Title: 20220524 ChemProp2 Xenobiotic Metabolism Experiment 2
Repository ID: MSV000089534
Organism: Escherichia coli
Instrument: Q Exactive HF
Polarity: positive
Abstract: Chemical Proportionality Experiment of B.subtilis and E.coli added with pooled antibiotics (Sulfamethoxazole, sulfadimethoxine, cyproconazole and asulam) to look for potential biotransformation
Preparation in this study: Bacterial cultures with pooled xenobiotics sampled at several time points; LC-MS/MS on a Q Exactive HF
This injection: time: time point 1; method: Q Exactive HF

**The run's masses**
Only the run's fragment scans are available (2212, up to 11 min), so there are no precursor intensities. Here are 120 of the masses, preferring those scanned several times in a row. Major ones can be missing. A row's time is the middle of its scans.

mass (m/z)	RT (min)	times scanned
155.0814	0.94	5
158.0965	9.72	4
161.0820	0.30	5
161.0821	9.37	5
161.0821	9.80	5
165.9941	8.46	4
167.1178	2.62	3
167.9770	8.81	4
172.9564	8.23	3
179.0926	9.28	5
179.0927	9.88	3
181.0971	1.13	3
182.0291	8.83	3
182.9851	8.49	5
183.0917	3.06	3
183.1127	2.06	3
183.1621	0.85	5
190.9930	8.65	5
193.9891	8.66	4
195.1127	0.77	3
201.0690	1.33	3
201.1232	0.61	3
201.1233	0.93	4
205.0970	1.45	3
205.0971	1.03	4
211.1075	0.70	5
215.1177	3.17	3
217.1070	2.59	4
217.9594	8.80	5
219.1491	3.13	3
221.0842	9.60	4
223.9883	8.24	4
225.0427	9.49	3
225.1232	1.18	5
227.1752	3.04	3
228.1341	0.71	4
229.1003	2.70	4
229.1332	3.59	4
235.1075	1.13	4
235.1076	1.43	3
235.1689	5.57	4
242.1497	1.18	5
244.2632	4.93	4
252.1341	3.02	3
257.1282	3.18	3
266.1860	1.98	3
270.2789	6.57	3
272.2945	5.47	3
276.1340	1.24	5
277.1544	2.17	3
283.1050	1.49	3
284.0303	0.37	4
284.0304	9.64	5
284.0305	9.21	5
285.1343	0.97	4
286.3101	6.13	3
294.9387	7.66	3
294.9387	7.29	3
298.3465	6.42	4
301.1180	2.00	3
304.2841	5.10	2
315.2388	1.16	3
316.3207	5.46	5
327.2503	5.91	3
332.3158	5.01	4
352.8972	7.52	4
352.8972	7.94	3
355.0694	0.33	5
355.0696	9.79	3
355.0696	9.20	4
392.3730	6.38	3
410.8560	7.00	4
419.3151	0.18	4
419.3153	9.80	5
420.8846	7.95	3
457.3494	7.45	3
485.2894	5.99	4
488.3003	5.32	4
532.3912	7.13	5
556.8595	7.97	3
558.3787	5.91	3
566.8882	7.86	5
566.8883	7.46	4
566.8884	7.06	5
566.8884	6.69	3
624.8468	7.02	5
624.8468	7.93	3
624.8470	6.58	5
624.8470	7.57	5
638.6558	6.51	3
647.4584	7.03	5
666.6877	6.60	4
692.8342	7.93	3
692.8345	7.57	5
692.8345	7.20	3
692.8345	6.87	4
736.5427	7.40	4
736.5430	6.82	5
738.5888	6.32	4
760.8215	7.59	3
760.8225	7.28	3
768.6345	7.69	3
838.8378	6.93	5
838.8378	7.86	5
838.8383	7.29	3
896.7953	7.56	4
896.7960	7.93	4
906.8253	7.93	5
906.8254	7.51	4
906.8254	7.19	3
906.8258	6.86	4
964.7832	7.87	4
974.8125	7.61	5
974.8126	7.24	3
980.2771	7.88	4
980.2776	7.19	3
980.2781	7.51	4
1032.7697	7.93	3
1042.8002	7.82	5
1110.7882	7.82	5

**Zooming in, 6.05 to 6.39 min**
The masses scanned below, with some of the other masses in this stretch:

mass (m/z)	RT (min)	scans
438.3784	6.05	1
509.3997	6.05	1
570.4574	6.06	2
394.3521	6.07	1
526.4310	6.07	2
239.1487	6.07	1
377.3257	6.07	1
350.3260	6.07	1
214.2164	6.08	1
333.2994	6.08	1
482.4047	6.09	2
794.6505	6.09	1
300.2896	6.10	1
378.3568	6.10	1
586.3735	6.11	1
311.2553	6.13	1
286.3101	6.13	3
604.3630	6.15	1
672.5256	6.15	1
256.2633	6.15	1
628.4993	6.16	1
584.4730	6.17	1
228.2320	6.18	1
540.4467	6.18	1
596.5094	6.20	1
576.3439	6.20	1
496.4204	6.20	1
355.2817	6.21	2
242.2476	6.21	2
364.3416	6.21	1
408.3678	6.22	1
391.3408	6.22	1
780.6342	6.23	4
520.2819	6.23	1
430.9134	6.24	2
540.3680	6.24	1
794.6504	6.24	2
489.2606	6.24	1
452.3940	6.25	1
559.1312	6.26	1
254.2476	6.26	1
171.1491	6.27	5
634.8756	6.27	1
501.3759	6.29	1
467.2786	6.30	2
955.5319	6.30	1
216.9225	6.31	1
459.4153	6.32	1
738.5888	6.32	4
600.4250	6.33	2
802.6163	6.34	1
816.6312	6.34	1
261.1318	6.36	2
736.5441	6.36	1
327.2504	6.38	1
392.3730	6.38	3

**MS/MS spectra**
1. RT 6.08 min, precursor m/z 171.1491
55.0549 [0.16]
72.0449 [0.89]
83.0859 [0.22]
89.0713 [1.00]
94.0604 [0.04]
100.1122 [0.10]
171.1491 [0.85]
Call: Ion C9H19N2O+, likely [M+H]+ of C9H18N2O; structure open. Confidence 0.90.
Fragment ions:
- m/z 55.0549 C4H7+
- m/z 72.0449 C3H6NO+
- m/z 83.0859 C6H11+
- m/z 89.0713 C3H9N2O+
- m/z 100.1122 C6H14N+
- m/z 171.1491 C9H19N2O+ precursor
Chance of each structure for C9H18N2O [M+H]+:
- 3-Cyclohexyl-1,1-dimethylurea, CN(C)C(=O)NC1CCCCC1, p=0.28
- not listed, p=0.72

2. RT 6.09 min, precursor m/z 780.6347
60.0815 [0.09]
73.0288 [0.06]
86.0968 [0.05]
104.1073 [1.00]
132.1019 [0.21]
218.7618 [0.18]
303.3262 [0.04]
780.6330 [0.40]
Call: Ion C46H86NO8+, likely [M]+ of C46H86NO8; structure open. Confidence 0.89. Likely class: Glycerolipids.
Fragment ions:
- m/z 60.0815 C3H10N+
- m/z 73.0288 C3H5O2+
- m/z 86.0968 C5H12N+
- m/z 104.1073 C5H14NO+
- m/z 132.1019 C6H14NO2+
- m/z 780.6330 C46H86NO8+ precursor

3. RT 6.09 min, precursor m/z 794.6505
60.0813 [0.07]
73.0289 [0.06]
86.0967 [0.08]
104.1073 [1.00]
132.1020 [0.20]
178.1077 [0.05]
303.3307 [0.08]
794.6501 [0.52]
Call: Tentative composition C47H88NO8+. Confidence 0.67.
Fragment ions:
- m/z 60.0813 C3H10N+
- m/z 73.0289 C3H5O2+
- m/z 86.0967 C5H12N+
- m/z 104.1073 C5H14NO+
- m/z 132.1020 C6H14NO2+
- m/z 178.1077 C7H16NO4+
- m/z 794.6501 C47H88NO8+ precursor

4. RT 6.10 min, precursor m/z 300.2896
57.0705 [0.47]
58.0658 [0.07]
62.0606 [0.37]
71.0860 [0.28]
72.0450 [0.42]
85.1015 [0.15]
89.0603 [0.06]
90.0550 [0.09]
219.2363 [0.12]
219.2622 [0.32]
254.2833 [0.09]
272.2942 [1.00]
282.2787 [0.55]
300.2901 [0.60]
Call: Ion C18H38NO2+, likely [M+H]+ of C18H37NO2; structure open. Confidence 0.83.
Fragment ions:
- m/z 57.0705 C4H9+
- m/z 58.0658 C3H8N+
- m/z 62.0606 C2H8NO+
- m/z 71.0860 C5H11+
- m/z 72.0450 C3H6NO+
- m/z 85.1015 C6H13+
- m/z 90.0550 C3H8NO2+
- m/z 254.2833 C17H36N+
- m/z 272.2942 C17H38NO+
- m/z 282.2787 C18H36NO+
- m/z 300.2901 C18H38NO2+ precursor

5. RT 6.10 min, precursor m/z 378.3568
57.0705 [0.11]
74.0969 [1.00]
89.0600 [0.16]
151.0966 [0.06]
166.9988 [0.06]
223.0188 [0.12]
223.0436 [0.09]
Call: Low-mass fragments fit 151.0966 C6H15O4+, 89.0600 C4H9O2+, 74.0969 C4H12N+. Commonly read as 89.0600 (polyethylene glycol unit), though other structures fit.

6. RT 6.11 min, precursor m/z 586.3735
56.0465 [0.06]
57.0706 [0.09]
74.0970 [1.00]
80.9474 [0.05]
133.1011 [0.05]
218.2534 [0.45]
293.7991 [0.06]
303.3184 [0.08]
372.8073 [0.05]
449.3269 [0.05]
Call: Low-mass fragments fit 133.1011 C10H13+, 74.0970 C4H12N+.

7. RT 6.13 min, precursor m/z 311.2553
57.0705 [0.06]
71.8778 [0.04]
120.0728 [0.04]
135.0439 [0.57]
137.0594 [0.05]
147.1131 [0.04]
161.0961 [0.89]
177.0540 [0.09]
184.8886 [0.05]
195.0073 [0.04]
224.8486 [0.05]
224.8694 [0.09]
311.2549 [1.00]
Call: Tentative composition C17H36NaO3+. This ion alone may not settle the call.

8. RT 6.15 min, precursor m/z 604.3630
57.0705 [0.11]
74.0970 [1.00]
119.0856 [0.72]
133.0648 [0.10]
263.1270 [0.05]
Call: Formula candidates: C37H50NO6+ 0.62. Assuming C37H50NO6+: assigned product ions: 263.1270 C15H19O4+, 133.0648 C9H9O+, 119.0856 C9H11+, 74.0970 C4H12N+, 57.0705 C4H9+.

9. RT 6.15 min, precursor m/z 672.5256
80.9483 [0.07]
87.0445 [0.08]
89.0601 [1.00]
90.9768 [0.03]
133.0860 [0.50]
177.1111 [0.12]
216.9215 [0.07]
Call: [M+NH4]+ of C34H70O11; a weak lead is CCCCCCCCCCCCCCOCCOCCOCCOCCOCCOCCOCCOCCOCCOCCO or something close to it. Confidence 0.53. Likely class: Organooxygen compounds.
Fragment ions:
- m/z 87.0445 C4H7O2+
- m/z 89.0601 C4H9O2+
- m/z 133.0860 C6H13O3+

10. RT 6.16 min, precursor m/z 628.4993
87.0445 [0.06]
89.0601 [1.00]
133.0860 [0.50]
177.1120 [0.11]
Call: [M+NH4]+ of C32H66O10; a weak lead is CCCCCCCCCCCCCCOCCOCCOCCOCCOCCOCCOCCOCCOCCO or something close to it. Confidence 0.66. Likely class: Organooxygen compounds.
Fragment ions:
- m/z 87.0445 C4H7O2+
- m/z 89.0601 C4H9O2+
- m/z 133.0860 C6H13O3+
- m/z 177.1120 C8H17O4+

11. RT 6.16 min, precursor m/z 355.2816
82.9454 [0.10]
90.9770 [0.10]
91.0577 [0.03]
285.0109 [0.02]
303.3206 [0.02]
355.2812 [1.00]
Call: Composition C19H40NaO4+; not identified further. This ion alone may not settle the call.

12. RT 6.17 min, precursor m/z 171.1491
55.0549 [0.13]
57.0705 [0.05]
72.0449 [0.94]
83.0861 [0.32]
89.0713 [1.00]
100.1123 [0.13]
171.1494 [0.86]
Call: Ion C9H19N2O+, likely [M+H]+ of C9H18N2O; structure open. Confidence 0.90.
Fragment ions:
- m/z 55.0549 C4H7+
- m/z 57.0705 C4H9+
- m/z 72.0449 C3H6NO+
- m/z 83.0861 C6H11+
- m/z 89.0713 C3H9N2O+
- m/z 100.1123 C6H14N+
- m/z 171.1494 C9H19N2O+ precursor
Chance of each structure for C9H18N2O [M+H]+:
- 3-Cyclohexyl-1,1-dimethylurea, CN(C)C(=O)NC1CCCCC1, p=0.28
- not listed, p=0.72

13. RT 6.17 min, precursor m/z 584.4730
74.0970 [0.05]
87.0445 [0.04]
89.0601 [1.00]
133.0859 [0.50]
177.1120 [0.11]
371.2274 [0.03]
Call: [M+NH4]+ of C30H62O9; a weak lead is CCCCCCCCCCCCCCOCCOCCOCCOCCOCCOCCOCCOCCO or something close to it. Confidence 0.60. Likely class: Organooxygen compounds.
Fragment ions:
- m/z 87.0445 C4H7O2+
- m/z 89.0601 C4H9O2+
- m/z 133.0859 C6H13O3+
- m/z 177.1120 C8H17O4+

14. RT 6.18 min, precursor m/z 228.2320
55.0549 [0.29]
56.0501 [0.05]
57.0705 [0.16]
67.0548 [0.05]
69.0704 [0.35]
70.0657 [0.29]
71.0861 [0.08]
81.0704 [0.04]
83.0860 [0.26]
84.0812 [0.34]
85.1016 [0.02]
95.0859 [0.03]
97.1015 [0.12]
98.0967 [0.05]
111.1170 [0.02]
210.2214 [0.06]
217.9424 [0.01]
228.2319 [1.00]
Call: Ion C14H30NO+, likely [M+H]+ of C14H29NO; structure open. Confidence 0.87.
Fragment ions:
- m/z 55.0549 C4H7+
- m/z 56.0501 C3H6N+
- m/z 57.0705 C4H9+
- m/z 67.0548 C5H7+
- m/z 69.0704 C5H9+
- m/z 70.0657 C4H8N+
- m/z 71.0861 C5H11+
- m/z 81.0704 C6H9+
- m/z 83.0860 C6H11+
- m/z 84.0812 C5H10N+
- m/z 85.1016 C6H13+
- m/z 95.0859 C7H11+
- m/z 97.1015 C7H13+
- m/z 98.0967 C6H12N+
- m/z 111.1170 C8H15+
- m/z 210.2214 C14H28N+
- m/z 228.2319 C14H30NO+ precursor

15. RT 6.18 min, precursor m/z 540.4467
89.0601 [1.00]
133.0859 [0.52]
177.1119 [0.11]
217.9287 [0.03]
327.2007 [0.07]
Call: [M+NH4]+ of C28H58O8; a weak lead is CCCCCCCCCCCCCCOCCOCCOCCOCCOCCOCCOCCO or something close to it. Confidence 0.60. Likely class: Organooxygen compounds.
Fragment ions:
- m/z 327.2007 C14H31O8+

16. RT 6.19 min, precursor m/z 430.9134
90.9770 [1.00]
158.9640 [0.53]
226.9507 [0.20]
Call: Reads as salt cluster ion. Confidence 0.84.

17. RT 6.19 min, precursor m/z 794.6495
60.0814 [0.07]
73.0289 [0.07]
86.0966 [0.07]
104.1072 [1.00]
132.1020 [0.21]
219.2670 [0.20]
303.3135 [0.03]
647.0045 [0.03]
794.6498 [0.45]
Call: Tentative composition C47H88NO8+. Confidence 0.67.
Fragment ions:
- m/z 60.0814 C3H10N+
- m/z 73.0289 C3H5O2+
- m/z 86.0966 C5H12N+
- m/z 104.1072 C5H14NO+
- m/z 132.1020 C6H14NO2+
- m/z 794.6498 C47H88NO8+ precursor

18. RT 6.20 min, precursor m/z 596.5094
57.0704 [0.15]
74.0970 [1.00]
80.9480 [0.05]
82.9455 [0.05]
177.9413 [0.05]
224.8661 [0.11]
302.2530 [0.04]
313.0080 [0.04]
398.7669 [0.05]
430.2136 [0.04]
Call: Low-mass fragments fit 74.0970 C4H12N+, 57.0704 C4H9+.

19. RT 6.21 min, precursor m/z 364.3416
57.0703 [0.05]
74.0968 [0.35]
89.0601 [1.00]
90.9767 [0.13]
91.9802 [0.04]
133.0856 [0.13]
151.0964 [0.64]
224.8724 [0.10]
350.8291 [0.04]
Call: Tentative composition C20H46NO4+. Confidence 0.80.
Fragment ions:
- m/z 57.0703 C4H9+
- m/z 151.0964 C6H15O4+

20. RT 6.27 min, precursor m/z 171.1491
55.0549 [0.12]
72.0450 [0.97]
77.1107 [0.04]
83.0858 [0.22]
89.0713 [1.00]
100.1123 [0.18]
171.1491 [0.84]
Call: Ion C9H19N2O+, likely [M+H]+ of C9H18N2O; structure open. Confidence 0.90.
Fragment ions:
- m/z 55.0549 C4H7+
- m/z 72.0450 C3H6NO+
- m/z 83.0858 C6H11+
- m/z 89.0713 C3H9N2O+
- m/z 100.1123 C6H14N+
- m/z 171.1491 C9H19N2O+ precursor
Chance of each structure for C9H18N2O [M+H]+:
- 3-Cyclohexyl-1,1-dimethylurea, CN(C)C(=O)NC1CCCCC1, p=0.28
- not listed, p=0.72

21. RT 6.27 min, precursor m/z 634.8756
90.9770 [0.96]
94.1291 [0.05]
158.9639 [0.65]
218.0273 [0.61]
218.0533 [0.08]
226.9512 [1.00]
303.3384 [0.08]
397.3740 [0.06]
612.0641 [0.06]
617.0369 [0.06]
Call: Reads as salt cluster ion. Confidence 0.80.

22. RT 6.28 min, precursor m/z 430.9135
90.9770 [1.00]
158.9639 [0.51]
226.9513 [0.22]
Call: Reads as salt cluster ion. Confidence 0.84.

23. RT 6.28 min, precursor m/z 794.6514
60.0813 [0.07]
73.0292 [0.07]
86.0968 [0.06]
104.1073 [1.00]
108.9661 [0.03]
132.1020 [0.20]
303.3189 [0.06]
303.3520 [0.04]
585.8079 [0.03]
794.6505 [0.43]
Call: Tentative composition C47H88NO8+. Confidence 0.67.
Fragment ions:
- m/z 60.0813 C3H10N+
- m/z 73.0292 C3H5O2+
- m/z 86.0968 C5H12N+
- m/z 104.1073 C5H14NO+
- m/z 132.1020 C6H14NO2+
- m/z 794.6505 C47H88NO8+ precursor

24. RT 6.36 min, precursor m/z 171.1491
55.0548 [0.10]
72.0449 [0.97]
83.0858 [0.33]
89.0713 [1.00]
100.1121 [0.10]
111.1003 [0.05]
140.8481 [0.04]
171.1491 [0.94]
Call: Ion C9H19N2O+, likely [M+H]+ of C9H18N2O; structure open. Confidence 0.90.
Fragment ions:
- m/z 55.0548 C4H7+
- m/z 72.0449 C3H6NO+
- m/z 83.0858 C6H11+
- m/z 89.0713 C3H9N2O+
- m/z 100.1121 C6H14N+
- m/z 171.1491 C9H19N2O+ precursor
Chance of each structure for C9H18N2O [M+H]+:
- 3-Cyclohexyl-1,1-dimethylurea, CN(C)C(=O)NC1CCCCC1, p=0.28
- not listed, p=0.72

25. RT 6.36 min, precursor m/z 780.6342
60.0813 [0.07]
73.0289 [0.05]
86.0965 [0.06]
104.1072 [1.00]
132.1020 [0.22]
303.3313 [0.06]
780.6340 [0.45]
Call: Ion C46H86NO8+, likely [M]+ of C46H86NO8; structure open. Confidence 0.90. Likely class: Glycerolipids.
Fragment ions:
- m/z 60.0813 C3H10N+
- m/z 73.0289 C3H5O2+
- m/z 86.0965 C5H12N+
- m/z 104.1072 C5H14NO+
- m/z 132.1020 C6H14NO2+
- m/z 780.6340 C46H86NO8+ precursor

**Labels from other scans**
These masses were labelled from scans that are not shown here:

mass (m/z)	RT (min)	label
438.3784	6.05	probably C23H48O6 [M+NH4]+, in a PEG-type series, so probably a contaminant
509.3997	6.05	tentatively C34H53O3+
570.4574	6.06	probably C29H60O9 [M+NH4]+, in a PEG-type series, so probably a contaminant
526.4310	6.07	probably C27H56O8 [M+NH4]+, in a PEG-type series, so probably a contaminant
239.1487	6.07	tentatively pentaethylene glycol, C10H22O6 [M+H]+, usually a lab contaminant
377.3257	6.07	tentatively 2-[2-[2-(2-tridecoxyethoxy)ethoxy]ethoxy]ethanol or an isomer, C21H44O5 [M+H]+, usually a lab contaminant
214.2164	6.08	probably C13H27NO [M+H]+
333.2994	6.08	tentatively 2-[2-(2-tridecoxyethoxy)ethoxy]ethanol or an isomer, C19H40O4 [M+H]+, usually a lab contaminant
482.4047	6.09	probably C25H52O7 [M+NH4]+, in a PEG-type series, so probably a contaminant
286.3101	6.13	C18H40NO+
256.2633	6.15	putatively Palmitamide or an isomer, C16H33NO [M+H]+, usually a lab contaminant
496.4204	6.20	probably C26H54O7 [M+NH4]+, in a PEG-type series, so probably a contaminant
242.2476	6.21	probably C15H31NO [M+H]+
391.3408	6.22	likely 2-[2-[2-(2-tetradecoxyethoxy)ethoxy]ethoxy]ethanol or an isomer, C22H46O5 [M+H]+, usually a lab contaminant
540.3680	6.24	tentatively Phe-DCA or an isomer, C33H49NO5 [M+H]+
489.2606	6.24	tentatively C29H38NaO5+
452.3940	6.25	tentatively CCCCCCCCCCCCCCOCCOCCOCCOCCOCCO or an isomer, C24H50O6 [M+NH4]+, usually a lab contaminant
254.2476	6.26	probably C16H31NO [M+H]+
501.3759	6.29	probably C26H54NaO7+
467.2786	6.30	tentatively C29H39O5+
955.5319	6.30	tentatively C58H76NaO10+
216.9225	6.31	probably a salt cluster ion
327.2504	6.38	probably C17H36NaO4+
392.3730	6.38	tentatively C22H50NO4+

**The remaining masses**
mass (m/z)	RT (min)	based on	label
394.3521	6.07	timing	probably [M+NH4]+ of the molecule that gives 377.3257 (C21H44O5), usually a lab contaminant
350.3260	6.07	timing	probably [M+NH4]+ of the molecule that gives 333.2994 (tentatively 2-[2-(2-tridecoxyethoxy)ethoxy]ethanol or an isomer), usually a lab contaminant
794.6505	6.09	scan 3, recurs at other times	tentatively C47H88NO8+ (perhaps background, or a peak's tail)
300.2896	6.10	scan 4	probably C18H37NO2 [M+H]+
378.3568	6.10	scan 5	unassigned
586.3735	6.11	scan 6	unassigned
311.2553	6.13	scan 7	tentatively C17H36NaO3+
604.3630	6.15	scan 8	unassigned
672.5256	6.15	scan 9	tentatively CCCCCCCCCCCCCCOCCOCCOCCOCCOCCOCCOCCOCCOCCOCCO or an isomer, C34H70O11 [M+NH4]+, usually a lab contaminant
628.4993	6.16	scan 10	tentatively CCCCCCCCCCCCCCOCCOCCOCCOCCOCCOCCOCCOCCOCCO or an isomer, C32H66O10 [M+NH4]+, usually a lab contaminant
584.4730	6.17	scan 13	tentatively CCCCCCCCCCCCCCOCCOCCOCCOCCOCCOCCOCCOCCO or an isomer, C30H62O9 [M+NH4]+, usually a lab contaminant
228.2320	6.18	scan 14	probably C14H29NO [M+H]+
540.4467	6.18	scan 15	tentatively CCCCCCCCCCCCCCOCCOCCOCCOCCOCCOCCOCCO or an isomer, C28H58O8 [M+NH4]+, usually a lab contaminant
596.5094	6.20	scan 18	unassigned
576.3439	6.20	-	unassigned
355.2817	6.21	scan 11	probably C19H40NaO4+
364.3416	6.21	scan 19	tentatively C20H46NO4+, in a PEG-type series, so probably a contaminant
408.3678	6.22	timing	probably [M+NH4]+ of the molecule that gives 391.3408 (C22H46O5), usually a lab contaminant
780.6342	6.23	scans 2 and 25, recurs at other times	probably C46H86NO8 [M]+ (perhaps background, or a peak's tail)
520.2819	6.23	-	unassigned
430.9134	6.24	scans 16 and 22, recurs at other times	probably a salt cluster ion (perhaps background, or a peak's tail)
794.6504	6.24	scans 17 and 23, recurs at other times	tentatively C47H88NO8+ (perhaps background, or a peak's tail)
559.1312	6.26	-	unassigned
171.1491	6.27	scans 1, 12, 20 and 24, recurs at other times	probably C9H18N2O [M+H]+ (perhaps background, or a peak's tail)
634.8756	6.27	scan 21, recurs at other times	probably a salt cluster ion (perhaps background, or a peak's tail)
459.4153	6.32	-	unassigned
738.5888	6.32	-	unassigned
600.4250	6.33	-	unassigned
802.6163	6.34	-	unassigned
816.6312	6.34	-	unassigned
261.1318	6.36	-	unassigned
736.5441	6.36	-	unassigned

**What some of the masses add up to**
- At 6.07 min, 2 masses probably come from one molecule, tentatively 2-[2-[2-(2-tridecoxyethoxy)ethoxy]ethoxy]ethanol or an isomer (C21H44O5), usually a lab contaminant: 377.3257 [M+H]+ and 394.3521 [M+NH4]+.
- At 6.08 min, 2 masses probably come from one molecule, tentatively 2-[2-(2-tridecoxyethoxy)ethoxy]ethanol or an isomer (C19H40O4), usually a lab contaminant: 333.2994 [M+H]+ and 350.3260 [M+NH4]+.
- At 6.22 min, 2 masses probably come from one molecule, likely 2-[2-[2-(2-tetradecoxyethoxy)ethoxy]ethoxy]ethanol or an isomer (C22H46O5), usually a lab contaminant: 391.3408 [M+H]+ and 408.3678 [M+NH4]+.